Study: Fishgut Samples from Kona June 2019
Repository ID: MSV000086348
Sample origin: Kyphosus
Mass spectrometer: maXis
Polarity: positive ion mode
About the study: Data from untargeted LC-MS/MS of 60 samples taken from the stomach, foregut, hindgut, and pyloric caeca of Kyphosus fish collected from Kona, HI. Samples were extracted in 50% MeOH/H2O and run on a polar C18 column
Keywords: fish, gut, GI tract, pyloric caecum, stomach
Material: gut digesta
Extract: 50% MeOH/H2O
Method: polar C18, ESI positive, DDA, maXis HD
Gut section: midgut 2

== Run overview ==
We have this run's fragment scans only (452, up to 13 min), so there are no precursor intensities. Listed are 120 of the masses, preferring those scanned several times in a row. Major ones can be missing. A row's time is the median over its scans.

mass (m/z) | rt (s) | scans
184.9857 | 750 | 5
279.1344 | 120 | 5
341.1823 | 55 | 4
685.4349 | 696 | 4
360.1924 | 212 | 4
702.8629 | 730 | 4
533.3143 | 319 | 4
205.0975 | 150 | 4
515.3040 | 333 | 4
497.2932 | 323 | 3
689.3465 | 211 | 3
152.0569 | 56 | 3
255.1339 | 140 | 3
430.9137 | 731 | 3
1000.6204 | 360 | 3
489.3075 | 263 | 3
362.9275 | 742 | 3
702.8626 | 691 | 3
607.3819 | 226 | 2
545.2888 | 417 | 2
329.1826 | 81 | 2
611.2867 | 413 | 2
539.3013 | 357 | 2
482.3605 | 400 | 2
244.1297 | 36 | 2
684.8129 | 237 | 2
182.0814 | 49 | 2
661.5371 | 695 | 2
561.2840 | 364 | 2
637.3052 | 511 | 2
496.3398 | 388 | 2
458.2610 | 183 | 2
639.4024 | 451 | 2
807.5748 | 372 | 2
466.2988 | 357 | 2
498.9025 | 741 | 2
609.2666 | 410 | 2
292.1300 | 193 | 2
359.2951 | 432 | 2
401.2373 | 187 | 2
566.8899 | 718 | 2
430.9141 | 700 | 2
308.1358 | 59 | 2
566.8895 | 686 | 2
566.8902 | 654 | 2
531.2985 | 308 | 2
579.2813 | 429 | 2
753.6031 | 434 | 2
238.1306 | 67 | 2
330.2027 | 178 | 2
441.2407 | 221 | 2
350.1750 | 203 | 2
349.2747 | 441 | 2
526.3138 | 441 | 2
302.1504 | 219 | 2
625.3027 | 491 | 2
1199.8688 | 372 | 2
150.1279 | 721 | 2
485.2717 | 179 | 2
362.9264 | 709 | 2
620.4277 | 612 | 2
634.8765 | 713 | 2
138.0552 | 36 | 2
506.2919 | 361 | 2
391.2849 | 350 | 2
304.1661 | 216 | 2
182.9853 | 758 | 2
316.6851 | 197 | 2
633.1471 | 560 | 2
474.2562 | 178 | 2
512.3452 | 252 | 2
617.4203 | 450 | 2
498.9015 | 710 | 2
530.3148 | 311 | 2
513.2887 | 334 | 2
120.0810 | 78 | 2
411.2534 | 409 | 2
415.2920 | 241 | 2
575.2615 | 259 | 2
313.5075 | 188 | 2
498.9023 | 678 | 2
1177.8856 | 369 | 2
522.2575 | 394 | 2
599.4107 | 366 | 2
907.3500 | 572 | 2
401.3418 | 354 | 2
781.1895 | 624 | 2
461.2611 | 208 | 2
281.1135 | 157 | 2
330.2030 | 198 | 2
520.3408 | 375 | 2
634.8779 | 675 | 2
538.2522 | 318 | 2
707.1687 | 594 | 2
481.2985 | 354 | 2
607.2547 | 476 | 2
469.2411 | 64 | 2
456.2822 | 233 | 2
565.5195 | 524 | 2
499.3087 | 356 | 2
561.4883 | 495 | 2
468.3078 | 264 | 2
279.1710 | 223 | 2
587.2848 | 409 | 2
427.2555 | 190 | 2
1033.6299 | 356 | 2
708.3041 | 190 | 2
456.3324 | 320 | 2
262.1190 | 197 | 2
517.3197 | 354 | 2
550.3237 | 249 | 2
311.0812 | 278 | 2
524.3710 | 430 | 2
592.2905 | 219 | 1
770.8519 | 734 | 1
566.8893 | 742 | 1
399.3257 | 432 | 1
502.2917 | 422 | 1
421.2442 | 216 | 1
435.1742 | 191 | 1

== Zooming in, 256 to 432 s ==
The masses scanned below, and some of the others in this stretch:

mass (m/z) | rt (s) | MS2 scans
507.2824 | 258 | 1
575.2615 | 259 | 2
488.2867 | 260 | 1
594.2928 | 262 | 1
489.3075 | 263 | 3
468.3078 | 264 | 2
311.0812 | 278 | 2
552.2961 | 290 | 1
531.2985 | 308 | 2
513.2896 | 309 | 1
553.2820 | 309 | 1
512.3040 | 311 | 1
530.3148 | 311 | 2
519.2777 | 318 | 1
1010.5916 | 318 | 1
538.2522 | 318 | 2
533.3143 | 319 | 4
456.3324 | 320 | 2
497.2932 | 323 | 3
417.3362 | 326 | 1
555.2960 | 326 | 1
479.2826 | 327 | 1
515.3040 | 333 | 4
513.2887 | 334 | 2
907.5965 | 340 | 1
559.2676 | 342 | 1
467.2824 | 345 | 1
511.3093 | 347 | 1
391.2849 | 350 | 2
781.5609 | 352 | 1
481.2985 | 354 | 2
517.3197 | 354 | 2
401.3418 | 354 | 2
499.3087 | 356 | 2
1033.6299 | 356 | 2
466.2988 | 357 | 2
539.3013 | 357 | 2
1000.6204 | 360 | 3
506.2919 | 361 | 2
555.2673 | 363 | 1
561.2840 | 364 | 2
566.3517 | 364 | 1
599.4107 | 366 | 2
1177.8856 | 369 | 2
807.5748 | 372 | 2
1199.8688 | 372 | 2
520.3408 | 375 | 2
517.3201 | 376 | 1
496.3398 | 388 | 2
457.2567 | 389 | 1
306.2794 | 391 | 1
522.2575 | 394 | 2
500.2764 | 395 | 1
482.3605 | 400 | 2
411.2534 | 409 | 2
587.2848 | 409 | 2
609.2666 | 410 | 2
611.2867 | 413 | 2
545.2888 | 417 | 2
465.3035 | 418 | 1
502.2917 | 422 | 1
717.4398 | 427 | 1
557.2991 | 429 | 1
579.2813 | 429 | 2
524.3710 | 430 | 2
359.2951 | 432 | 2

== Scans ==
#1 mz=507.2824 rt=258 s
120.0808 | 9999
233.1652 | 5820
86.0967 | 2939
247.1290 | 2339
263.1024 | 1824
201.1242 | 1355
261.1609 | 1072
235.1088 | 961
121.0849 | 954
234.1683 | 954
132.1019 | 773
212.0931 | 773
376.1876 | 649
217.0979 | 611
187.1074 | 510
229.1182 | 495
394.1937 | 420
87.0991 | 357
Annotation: Ion C25H39N4O7+, likely [M+H]+ of C25H38N4O7; structure open. Confidence 0.99. Likely class: Polypeptides.
Assigned peaks:
- 376.1876 C19H26N3O5+ loss of C6H13NO2
- 263.1024 C13H15N2O4+
- 261.1609 C15H21N2O2+
- 247.1290 C10H19N2O5+
- 235.1088 C12H15N2O3+
- 233.1652 C14H21N2O+
- 229.1182 C10H17N2O4+
- 217.0979 C12H13N2O2+
- 201.1242 C9H17N2O3+
- 187.1074 C8H15N2O3+
- 132.1019 C6H14NO2+
- 120.0808 C8H10N+
- 86.0967 C5H12N+

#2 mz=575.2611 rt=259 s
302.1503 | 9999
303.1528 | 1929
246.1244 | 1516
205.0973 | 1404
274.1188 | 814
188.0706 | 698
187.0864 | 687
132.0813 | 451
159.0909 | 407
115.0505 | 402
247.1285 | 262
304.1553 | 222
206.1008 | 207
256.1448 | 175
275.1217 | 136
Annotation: Ion formula C30H35N6O6+; adduct and structure open. Confidence 0.98. Likely class: Polypeptides.
Assigned peaks:
- 302.1503 C16H20N3O3+
- 274.1188 C14H16N3O3+
- 246.1244 C13H16N3O2+
- 205.0973 C11H13N2O2+
- 188.0706 C11H10NO2+
- 187.0864 C11H11N2O+
- 159.0909 C10H11N2+
- 132.0813 C9H10N+
- 115.0505 C4H7N2O2+

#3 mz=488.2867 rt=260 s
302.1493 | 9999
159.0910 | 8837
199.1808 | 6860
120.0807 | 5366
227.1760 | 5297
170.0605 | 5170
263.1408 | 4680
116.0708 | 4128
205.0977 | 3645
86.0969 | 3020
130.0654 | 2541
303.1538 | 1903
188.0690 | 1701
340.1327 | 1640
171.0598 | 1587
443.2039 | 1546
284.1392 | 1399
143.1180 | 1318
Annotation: By mass alone: 143.1180 C7H15N2O+, 130.0654 C9H8N+, 120.0807 C8H10N+, 116.0708 C5H10NO2+, 86.0969 C5H12N+. No confident formula. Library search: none.

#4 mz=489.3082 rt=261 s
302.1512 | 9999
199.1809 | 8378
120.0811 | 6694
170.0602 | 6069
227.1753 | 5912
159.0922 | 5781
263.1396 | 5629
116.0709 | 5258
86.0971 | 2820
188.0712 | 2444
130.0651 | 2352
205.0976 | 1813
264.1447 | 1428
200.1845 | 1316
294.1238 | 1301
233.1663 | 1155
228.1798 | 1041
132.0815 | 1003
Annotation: Ion C26H41N4O5+, likely [M+H]+ of C26H40N4O5; structure open. Confidence 0.96. Likely class: Polypeptides.
Assigned peaks:
- 302.1512 C16H20N3O3+ loss of C10H21NO2
- 263.1396 C14H19N2O3+
- 227.1753 C12H23N2O2+
- 205.0976 C11H13N2O2+
- 199.1809 C11H23N2O+
- 188.0712 C11H10NO2+
- 170.0602 C11H8NO+
- 159.0922 C10H11N2+
- 132.0815 C9H10N+
- 130.0651 C9H8N+
- 120.0811 C8H10N+
- 116.0709 C5H10NO2+
- 86.0971 C5H12N+
Chance of each structure for C26H40N4O5 [M+H]+:
- CCC(C)C(NC(=O)C(N)CC(C)C)C(=O)NC(Cc1ccccc1)C(=O)N1CCCC1C(=O)O (in silico), p=0.07
- CC(C)CC(N)C(=O)NC(CC(C)C)C(=O)NC(Cc1ccccc1)C(=O)N1CCCC1C(=O)O (in silico), p=0.07
- not listed, p=0.86

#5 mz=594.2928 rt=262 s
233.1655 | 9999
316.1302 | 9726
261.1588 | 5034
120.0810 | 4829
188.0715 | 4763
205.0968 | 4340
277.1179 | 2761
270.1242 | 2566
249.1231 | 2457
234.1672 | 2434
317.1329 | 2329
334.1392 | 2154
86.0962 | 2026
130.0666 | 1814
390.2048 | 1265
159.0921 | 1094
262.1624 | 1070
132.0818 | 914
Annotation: Ion C31H40N5O7+, likely [M+H]+ of C31H39N5O7; structure open. Confidence 0.98. Likely class: Polypeptides.
Assigned peaks:
- 334.1392 C16H20N3O5+
- 316.1302 C16H18N3O4+
- 277.1179 C14H17N2O4+
- 270.1242 C15H16N3O2+
- 249.1231 C13H17N2O3+
- 233.1655 C14H21N2O+
- 205.0968 C11H13N2O2+
- 188.0715 C11H10NO2+
- 159.0921 C10H11N2+
- 132.0818 C9H10N+
- 120.0810 C8H10N+
- 86.0962 C5H12N+
Chance of each structure for C31H39N5O7 [M+H]+:
- CC(C)CC(N)C(=O)NC(Cc1ccccc1)C(=O)NC(CCC(=O)O)C(=O)NC(Cc1c[nH]c2ccccc12)C(=O)O (in silico), p=0.09
- CCC(C)C(N)C(=O)NC(Cc1ccccc1)C(=O)NC(CCC(=O)O)C(=O)NC(Cc1c[nH]c2ccccc12)C(=O)O (in silico), p=0.06
- not listed, p=0.85

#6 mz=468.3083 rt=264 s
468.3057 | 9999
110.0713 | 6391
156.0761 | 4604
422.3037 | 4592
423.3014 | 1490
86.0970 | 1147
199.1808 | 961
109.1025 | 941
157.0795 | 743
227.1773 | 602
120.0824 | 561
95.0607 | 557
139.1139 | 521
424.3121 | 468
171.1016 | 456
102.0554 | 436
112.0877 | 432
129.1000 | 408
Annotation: Ion C24H42N3O6+, likely [M+H]+ of C24H41N3O6; structure open. Confidence 0.92.
Assigned peaks:
- 468.3057 C24H42N3O6+ (precursor)
- 422.3037 C23H40N3O4+ loss of CH2O2
- 199.1808 C11H23N2O+
- 171.1016 C9H15O3+
- 156.0761 C6H10N3O2+
- 112.0877 C5H10N3+
- 110.0713 C5H8N3+
- 102.0554 C4H8NO2+
- 95.0607 C5H7N2+
- 86.0970 C5H12N+

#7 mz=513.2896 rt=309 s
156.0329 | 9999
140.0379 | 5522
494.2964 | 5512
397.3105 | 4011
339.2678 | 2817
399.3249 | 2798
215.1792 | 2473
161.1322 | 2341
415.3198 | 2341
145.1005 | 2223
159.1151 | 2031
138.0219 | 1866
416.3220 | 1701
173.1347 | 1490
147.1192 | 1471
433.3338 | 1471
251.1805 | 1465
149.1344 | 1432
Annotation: Ion formula probably C27H45O7S+. This ion alone may not settle the call.

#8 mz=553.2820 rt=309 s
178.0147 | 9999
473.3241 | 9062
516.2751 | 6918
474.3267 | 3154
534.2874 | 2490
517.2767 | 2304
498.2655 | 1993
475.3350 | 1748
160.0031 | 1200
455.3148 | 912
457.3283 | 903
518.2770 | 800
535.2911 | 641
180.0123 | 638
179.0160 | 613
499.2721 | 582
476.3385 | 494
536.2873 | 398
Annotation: Ion formula probably C27H46NaO8S+. This ion alone may not settle the call.

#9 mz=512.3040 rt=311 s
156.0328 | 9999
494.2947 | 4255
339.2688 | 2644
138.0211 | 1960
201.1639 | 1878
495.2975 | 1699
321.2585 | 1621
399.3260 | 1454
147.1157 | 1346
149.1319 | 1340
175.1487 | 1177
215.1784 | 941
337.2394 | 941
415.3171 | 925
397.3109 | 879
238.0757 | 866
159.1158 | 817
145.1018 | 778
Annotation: Ion formula C27H46NO6S+; adduct and structure open. Confidence 0.99. Likely class: Steroids and steroid derivatives.
Assigned peaks:
- 494.2947 C27H44NO5S+ loss of H2O
- 339.2688 C24H35O+
- 321.2585 C24H33+
- 238.0757 C8H16NO5S+
- 201.1639 C15H21+
- 175.1487 C13H19+
- 156.0328 C3H10NO4S+
- 149.1319 C11H17+
- 145.1018 C11H13+
- 138.0211 C3H8NO3S+

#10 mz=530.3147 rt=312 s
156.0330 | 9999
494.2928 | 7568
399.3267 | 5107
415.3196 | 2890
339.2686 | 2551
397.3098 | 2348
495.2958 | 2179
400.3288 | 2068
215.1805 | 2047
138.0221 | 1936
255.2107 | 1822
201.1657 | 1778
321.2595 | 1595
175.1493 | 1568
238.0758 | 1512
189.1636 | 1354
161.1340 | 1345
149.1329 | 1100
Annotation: Ion C27H48NO7S+, likely [M+H]+ of C27H47NO7S; structure open. Confidence 0.91. Likely class: Steroids and steroid derivatives.
Assigned peaks:
- 494.2928 C27H44NO5S+ loss of 2 H2O
- 339.2686 C24H35O+
- 255.2107 C19H27+
- 215.1805 C16H23+
- 189.1636 C14H21+
- 156.0330 C3H10NO4S+
- 149.1329 C11H17+
- 138.0221 C3H8NO3S+
Chance of each structure for C27H47NO7S [M+H]+:
- CC(CCC(=O)NC(CO)CS(=O)(=O)O)C1CCC2C3CCC4CC(O)CCC4(C)C3CC(O)C12C, p=0.13
- CC(CCC(=O)NC(CO)CS(=O)(=O)O)C1CCC2C3C(O)CC4CC(O)CCC4(C)C3CCC12C (in silico), p=0.08
- CC(CCC(=O)NCC(O)CS(=O)(=O)O)C1CCC2C3C(O)CC4CC(O)CCC4(C)C3CCC12C (in silico), p=0.03
- not listed, p=0.76

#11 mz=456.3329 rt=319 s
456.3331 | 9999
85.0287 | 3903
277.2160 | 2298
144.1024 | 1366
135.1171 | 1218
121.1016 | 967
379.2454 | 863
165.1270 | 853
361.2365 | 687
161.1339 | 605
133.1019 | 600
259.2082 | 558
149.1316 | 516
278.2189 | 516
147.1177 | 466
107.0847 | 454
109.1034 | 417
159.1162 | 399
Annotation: acylcarnitine; CAR 18:2;O2; C25H45NO6; [M+H]+.
Assigned peaks:
- 456.3331 C25H46NO6+ (precursor)
- 361.2365 C22H33O4+
- 277.2160 C18H29O2+ loss of C7H17NO4
- 165.1270 C11H17O+
- 159.1162 C12H15+
- 149.1316 C11H17+
- 147.1177 C11H15+
- 144.1024 C7H14NO2+
- 135.1171 C10H15+
- 133.1019 C10H13+
- 121.1016 C9H13+
- 107.0847 C8H11+
- 85.0287 C4H5O2+

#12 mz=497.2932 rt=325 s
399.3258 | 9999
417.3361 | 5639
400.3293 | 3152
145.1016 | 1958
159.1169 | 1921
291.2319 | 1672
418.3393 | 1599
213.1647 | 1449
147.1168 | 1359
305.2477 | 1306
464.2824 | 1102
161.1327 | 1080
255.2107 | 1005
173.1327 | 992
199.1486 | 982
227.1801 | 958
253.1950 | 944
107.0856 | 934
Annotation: Ion formula C27H45O6S+; adduct and structure open. Confidence 1.00. Likely class: Steroids and steroid derivatives.
Assigned peaks:
- 417.3361 C27H45O3+ loss of SO3
- 399.3258 C27H43O2+ loss of H2O4S
- 305.2477 C20H33O2+ loss of C7H12O4S
- 291.2319 C19H31O2+
- 255.2107 C19H27+
- 253.1950 C19H25+
- 227.1801 C17H23+
- 213.1647 C16H21+
- 199.1486 C15H19+
- 173.1327 C13H17+
- 161.1327 C12H17+
- 159.1169 C12H15+
- 147.1168 C11H15+
- 145.1016 C11H13+
- 107.0856 C8H11+

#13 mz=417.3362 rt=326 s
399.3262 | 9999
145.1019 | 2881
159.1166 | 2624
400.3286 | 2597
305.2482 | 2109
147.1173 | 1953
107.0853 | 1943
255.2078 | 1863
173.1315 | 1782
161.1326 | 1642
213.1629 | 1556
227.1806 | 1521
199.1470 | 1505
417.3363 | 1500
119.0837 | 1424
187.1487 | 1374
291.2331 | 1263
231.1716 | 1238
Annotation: Ion formula C27H45O3+; adduct and structure open. Confidence 1.00. Likely class: Steroids and steroid derivatives. May be an in-source fragment.
Assigned peaks:
- 417.3363 C27H45O3+ (precursor)
- 399.3262 C27H43O2+ loss of H2O
- 305.2482 C20H33O2+ loss of C7H12O
- 291.2331 C19H31O2+ loss of C8H14O
- 227.1806 C17H23+ loss of C10H22O3
- 187.1487 C14H19+
- 161.1326 C12H17+
- 159.1166 C12H15+
- 147.1173 C11H15+
- 145.1019 C11H13+
- 107.0853 C8H11+

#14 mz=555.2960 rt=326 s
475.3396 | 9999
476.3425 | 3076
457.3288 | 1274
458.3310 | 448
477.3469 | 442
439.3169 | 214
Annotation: Ion C27H48NaO8S+, likely [M+Na]+ of C27H48O8S; structure open. Confidence 1.00. Likely class: Steroids and steroid derivatives.
Assigned peaks:
- 475.3396 C27H48NaO5+ loss of SO3
- 457.3288 C27H46NaO4+ loss of H2O4S

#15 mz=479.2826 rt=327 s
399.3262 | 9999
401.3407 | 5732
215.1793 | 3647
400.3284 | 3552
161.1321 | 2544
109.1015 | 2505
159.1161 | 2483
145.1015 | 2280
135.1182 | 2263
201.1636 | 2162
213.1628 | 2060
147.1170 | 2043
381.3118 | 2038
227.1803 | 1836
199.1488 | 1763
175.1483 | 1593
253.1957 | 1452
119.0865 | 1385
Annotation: Ion formula probably C27H43O5S+. This ion alone may not settle the call. Confidence 0.80.
Assigned peaks:
- 399.3262 C27H43O2+ loss of SO3
- 253.1957 C19H25+
- 227.1803 C17H23+
- 215.1793 C16H23+
- 201.1636 C15H21+
- 199.1488 C15H19+
- 175.1483 C13H19+
- 161.1321 C12H17+
- 159.1161 C12H15+
- 147.1170 C11H15+
- 145.1015 C11H13+
- 119.0865 C9H11+
- 109.1015 C8H13+

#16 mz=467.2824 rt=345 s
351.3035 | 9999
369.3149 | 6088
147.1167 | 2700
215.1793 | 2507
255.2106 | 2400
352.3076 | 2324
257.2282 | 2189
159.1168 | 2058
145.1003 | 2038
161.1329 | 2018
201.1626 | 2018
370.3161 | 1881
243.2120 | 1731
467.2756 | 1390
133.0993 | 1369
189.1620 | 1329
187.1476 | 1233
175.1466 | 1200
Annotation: By mass alone: 161.1329 C12H17+, 159.1168 C12H15+, 147.1167 C11H15+. No confident formula. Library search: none.

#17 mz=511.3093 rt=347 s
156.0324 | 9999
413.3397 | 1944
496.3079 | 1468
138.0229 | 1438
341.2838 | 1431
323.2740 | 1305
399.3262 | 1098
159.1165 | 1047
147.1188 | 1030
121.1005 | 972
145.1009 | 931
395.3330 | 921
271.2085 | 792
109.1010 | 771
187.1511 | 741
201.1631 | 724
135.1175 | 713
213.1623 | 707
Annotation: By mass alone: 159.1165 C12H15+, 145.1009 C11H13+, 135.1175 C10H15+, 109.1010 C8H13+. No confident formula. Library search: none.

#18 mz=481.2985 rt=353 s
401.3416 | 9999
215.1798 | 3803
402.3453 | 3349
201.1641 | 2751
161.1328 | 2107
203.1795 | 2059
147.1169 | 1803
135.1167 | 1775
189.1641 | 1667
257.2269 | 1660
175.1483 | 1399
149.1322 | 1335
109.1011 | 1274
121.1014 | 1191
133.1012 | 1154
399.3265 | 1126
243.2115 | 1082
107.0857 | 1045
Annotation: Ion C27H45O5S+, likely [M+H-2H2O]+ of C27H48O7S; structure open. Confidence 0.82. Likely class: Steroids and steroid derivatives.
Assigned peaks:
- 401.3416 C27H45O2+ loss of SO3
- 399.3265 C27H43O2+ loss of H2O3S
- 257.2269 C19H29+
- 243.2115 C18H27+
- 215.1798 C16H23+
- 203.1795 C15H23+
- 201.1641 C15H21+
- 189.1641 C14H21+
- 175.1483 C13H19+
- 161.1328 C12H17+
- 149.1322 C11H17+
- 147.1169 C11H15+
- 135.1167 C10H15+
- 133.1012 C10H13+
- 121.1014 C9H13+
- 109.1011 C8H13+
- 107.0857 C8H11+

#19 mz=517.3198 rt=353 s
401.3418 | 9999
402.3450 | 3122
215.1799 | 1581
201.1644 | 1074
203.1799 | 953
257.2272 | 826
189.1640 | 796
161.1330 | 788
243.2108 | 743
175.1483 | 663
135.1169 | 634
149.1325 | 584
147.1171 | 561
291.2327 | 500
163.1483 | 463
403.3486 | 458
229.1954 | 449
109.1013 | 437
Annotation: Appears at about the same time as scan 18, and the two masses fit one molecule, C27H48O7S, as [M+H-2H2O]+ there and [M+H]+ here. So this ion is probably C27H49O7S+.

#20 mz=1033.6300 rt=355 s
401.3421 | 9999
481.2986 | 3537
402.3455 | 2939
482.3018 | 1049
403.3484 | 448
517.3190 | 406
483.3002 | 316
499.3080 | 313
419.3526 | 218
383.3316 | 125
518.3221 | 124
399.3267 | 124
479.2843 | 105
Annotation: Appears at about the same time as scan 18, and together they fit one molecule, C27H48O7S, as [M+H-2H2O]+ there and [2M+H]+ here. That would make the ion C54H97O14S2+.
Assigned peaks:
- 481.2986 C27H45O5S+
- 401.3421 C27H45O2+

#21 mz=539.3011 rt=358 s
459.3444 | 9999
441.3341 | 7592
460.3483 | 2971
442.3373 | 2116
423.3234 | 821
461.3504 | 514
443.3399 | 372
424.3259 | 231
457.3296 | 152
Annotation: Ion C27H48NaO7S+, likely [M+Na]+ of C27H48O7S; structure open. Confidence 0.87. Likely class: Steroids and steroid derivatives.
Assigned peaks:
- 459.3444 C27H48NaO4+ loss of SO3
- 441.3341 C27H46NaO3+ loss of H2O4S

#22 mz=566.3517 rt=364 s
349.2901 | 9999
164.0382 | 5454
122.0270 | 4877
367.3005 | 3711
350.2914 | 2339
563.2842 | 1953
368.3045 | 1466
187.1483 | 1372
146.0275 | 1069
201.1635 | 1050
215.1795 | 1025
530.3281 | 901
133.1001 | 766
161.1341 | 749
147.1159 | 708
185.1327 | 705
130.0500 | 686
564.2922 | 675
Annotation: By mass alone: 130.0500 C5H8NO3+. No confident formula. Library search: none.

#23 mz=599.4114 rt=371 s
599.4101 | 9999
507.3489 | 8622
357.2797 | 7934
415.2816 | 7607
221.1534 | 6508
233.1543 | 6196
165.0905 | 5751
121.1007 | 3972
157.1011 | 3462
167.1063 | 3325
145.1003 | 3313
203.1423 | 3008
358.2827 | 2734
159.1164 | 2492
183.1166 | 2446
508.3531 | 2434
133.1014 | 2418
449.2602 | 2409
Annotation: Ion formula probably C40H55O4+. This scan alone may not settle the call. Confidence 0.77.
Assigned peaks:
- 599.4101 C40H55O4+ (precursor)
- 507.3489 C33H47O4+ loss of C7H8
- 357.2797 C24H37O2+
- 233.1543 C15H21O2+
- 221.1534 C14H21O2+
- 203.1423 C14H19O+
- 183.1166 C14H15+
- 167.1063 C10H15O2+
- 165.0905 C10H13O2+
- 159.1164 C12H15+
- 157.1011 C12H13+
- 133.1014 C10H13+
- 121.1007 C9H13+

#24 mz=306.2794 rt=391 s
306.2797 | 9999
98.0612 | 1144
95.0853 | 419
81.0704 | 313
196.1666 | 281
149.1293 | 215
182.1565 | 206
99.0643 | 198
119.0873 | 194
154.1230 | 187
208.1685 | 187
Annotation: Ion formula probably C20H36NO+. This ion alone may not settle the call.

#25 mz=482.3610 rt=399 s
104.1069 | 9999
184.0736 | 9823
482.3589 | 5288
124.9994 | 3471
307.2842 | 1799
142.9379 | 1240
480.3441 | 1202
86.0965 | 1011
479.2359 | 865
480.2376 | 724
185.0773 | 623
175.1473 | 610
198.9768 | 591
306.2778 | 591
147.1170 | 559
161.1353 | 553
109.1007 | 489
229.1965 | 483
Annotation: Probably LPC O-16:0, C24H52NO6P, as [M+H]+. Confidence 0.87.
Assigned peaks:
- 482.3589 C24H53NO6P+ (precursor)
- 184.0736 C5H15NO4P+
- 147.1170 C11H15+
- 124.9994 C2H6O4P+
- 109.1007 C8H13+
- 104.1069 C5H14NO+
- 86.0965 C5H12N+

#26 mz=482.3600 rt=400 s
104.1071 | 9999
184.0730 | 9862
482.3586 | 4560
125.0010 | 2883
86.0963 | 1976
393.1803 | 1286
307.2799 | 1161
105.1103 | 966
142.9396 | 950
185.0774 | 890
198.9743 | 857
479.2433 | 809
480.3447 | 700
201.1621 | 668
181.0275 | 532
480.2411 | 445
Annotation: Probably LPC O-16:0, C24H52NO6P, as [M+H]+. This scan alone may not settle the call. Confidence 0.85.
Assigned peaks:
- 482.3586 C24H53NO6P+ (precursor)
- 184.0730 C5H15NO4P+
- 104.1071 C5H14NO+
- 86.0963 C5H12N+

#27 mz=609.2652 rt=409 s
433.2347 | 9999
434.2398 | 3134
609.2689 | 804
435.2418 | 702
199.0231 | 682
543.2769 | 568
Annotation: Ion C32H42NaO10+, likely [M+Na]+ of C32H42O10; structure open. Confidence 0.88.
Assigned peaks:
- 609.2689 C32H42NaO10+ (precursor)
- 433.2347 C26H34NaO4+ loss of C6H8O6
- 199.0231 C8H7O6+

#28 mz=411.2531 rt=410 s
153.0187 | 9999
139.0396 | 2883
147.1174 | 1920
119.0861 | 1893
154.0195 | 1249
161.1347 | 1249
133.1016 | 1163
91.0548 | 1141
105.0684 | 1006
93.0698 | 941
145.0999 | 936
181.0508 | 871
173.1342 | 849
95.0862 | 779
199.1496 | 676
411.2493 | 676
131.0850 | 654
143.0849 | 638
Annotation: Tentatively CCC=CCC=CCC=CCC=CCC=CCCCC(=O)c1c(O)cc(O)cc1O or a related isomer (C26H34O4, [M+H]+). Confidence 0.52.
Assigned peaks:
- 411.2493 C26H35O4+ (precursor)
- 153.0187 C7H5O4+
- 147.1174 C11H15+
- 143.0849 C11H11+
- 139.0396 C7H7O3+
- 133.1016 C10H13+
- 131.0850 C10H11+
- 119.0861 C9H11+
- 95.0862 C7H11+
- 93.0698 C7H9+
- 91.0548 C7H7+
Chance of each structure:
- CCC=CCC=CCC=CCC=CCC=CCCCC(=O)c1c(O)cc(O)cc1O as [M+H]+, p=0.47
- CCCC(O)CC=CCC=CCC=CCC=CCCCC(=O)c1c(O)cc(O)cc1O as [M+H-H2O]+, p=0.03
- not listed, p=0.50

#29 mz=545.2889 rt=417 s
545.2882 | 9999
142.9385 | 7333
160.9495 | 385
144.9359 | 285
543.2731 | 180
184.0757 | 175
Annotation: Formula candidates: C28H50O4PS2+, score 0.72. If right, neutral C28H49O4PS2, [M+H]+. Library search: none.

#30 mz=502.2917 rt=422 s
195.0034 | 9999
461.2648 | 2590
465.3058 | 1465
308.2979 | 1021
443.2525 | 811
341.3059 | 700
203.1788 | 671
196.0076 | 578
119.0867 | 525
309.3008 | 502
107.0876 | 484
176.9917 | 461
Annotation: Ion C23H46NNaO7P+, likely [M+Na]+ of C23H46NO7P; structure open. Confidence 0.79. Likely class: Glycerophospholipids.
Assigned peaks:
- 443.2525 C21H41NaO6P+ loss of C2H5NO
- 341.3059 C21H41O3+ loss of C2H5NNaO4P
- 203.1788 C15H23+
- 195.0034 C3H9NaO6P+
- 176.9917 C3H7NaO5P+
Chance of each structure for C23H46NO7P [M+Na]+:
- GP-NAE 18:1, CCCCCCCCC=CCCCCCCCC(=O)NCCOP(=O)(O)OCC(O)CO, p=0.52
- CCCCCCCCC=CCCCCCCCC(=O)C(CN)OP(=O)(O)OCC(O)CO, p=0.06
- not listed, p=0.42

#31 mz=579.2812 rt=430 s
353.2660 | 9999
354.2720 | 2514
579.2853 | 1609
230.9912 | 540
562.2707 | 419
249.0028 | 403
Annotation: Probably SQMG 16:0, C25H48O11S, as [M+Na]+. Confidence 0.74.
Assigned peaks:
- 579.2853 C25H48NaO11S+ (precursor)
- 353.2660 C19H38NaO4+

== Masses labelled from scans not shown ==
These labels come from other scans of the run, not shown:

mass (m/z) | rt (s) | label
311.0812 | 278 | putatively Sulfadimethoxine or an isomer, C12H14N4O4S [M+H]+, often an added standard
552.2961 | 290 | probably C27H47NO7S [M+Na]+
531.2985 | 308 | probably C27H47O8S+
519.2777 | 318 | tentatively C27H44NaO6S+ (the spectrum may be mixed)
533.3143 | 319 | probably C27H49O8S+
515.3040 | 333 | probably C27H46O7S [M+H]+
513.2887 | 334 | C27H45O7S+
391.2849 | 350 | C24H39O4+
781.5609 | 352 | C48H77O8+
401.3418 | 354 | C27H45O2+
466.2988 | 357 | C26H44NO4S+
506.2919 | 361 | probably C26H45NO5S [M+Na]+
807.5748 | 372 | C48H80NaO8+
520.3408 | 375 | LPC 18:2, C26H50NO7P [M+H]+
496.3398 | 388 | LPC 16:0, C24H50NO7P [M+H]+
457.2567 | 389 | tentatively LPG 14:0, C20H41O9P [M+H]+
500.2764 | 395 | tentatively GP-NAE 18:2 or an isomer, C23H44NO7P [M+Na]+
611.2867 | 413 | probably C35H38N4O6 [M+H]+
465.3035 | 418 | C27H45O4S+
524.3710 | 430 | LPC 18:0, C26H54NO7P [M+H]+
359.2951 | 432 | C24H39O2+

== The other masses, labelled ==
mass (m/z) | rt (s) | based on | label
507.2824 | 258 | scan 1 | probably C25H38N4O7 [M+H]+
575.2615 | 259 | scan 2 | C30H35N6O6+
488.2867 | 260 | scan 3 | unknown
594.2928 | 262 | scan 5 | probably C31H39N5O7 [M+H]+
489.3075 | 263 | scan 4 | probably C26H40N4O5 [M+H]+
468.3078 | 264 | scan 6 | probably C24H41N3O6 [M+H]+
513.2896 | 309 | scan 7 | tentatively C27H45O7S+
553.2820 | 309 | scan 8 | tentatively C27H46NaO8S+
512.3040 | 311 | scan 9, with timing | probably [M+H-H2O]+ of the molecule that gives 530.3148 (C27H47NO7S)
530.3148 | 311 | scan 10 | probably C27H47NO7S [M+H]+
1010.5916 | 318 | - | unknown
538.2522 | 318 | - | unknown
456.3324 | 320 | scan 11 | CAR 18:2;O2, C25H45NO6 [M+H]+
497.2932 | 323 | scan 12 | C27H45O6S+
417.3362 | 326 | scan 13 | C27H45O3+
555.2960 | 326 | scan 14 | probably C27H48O8S [M+Na]+
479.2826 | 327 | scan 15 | tentatively C27H43O5S+
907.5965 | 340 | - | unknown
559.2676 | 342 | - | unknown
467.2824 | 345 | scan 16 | unknown
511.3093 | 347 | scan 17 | unknown
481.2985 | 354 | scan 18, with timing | probably [M+H-2H2O]+ of the molecule that gives 517.3197 (C27H48O7S)
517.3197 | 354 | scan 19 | probably C27H48O7S [M+H]+
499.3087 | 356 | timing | probably [M+H-H2O]+ of the molecule that gives 517.3197 (C27H48O7S)
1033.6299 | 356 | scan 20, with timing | probably [2M+H]+ of the molecule that gives 517.3197 (C27H48O7S)
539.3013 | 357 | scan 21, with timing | probably [M+Na]+ of the molecule that gives 517.3197 (C27H48O7S)
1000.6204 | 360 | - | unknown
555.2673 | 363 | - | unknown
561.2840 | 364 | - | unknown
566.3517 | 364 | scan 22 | unknown
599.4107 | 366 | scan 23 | tentatively C40H55O4+
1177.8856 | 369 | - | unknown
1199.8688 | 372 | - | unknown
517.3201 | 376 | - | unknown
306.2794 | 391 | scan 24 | tentatively C20H36NO+
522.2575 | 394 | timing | probably [M+2Na-H]+ of the molecule that gives 500.2764 (tentatively GP-NAE 18:2 or an isomer)
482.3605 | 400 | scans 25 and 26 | likely LPC O-16:0, C24H52NO6P [M+H]+
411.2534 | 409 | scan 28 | tentatively CCC=CCC=CCC=CCC=CCC=CCCCC(=O)c1c(O)cc(O)cc1O or an isomer, C26H34O4 [M+H]+
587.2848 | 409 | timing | probably [M+H]+ of the molecule that gives 609.2666 (C32H42O10)
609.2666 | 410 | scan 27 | probably C32H42O10 [M+Na]+
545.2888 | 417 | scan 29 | unknown
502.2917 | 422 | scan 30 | probably C23H46NO7P [M+Na]+
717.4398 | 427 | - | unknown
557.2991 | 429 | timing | probably [M+H]+ of the molecule that gives 579.2813 (likely SQMG 16:0)
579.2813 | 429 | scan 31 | likely SQMG 16:0, C25H48O11S [M+Na]+

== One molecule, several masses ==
- At 311 s, 2 masses probably come from one molecule, C27H47NO7S: 530.3148 [M+H]+ and 512.3040 [M+H-H2O]+.
- At 354 s, 5 masses probably come from one molecule, C27H48O7S: 517.3197 [M+H]+, 539.3013 [M+Na]+, 499.3087 [M+H-H2O]+, 481.2985 [M+H-2H2O]+ and 1033.6299 [2M+H]+.
- At 395 s, 2 masses probably come from one molecule, tentatively GP-NAE 18:2 or an isomer (C23H44NO7P): 500.2764 [M+Na]+ and 522.2575 [M+2Na-H]+.
- At 410 s, 2 masses probably come from one molecule, C32H42O10: 609.2666 [M+Na]+ and 587.2848 [M+H]+.
- At 429 s, 2 masses probably come from one molecule, likely SQMG 16:0 (C25H48O11S): 579.2813 [M+Na]+ and 557.2991 [M+H]+.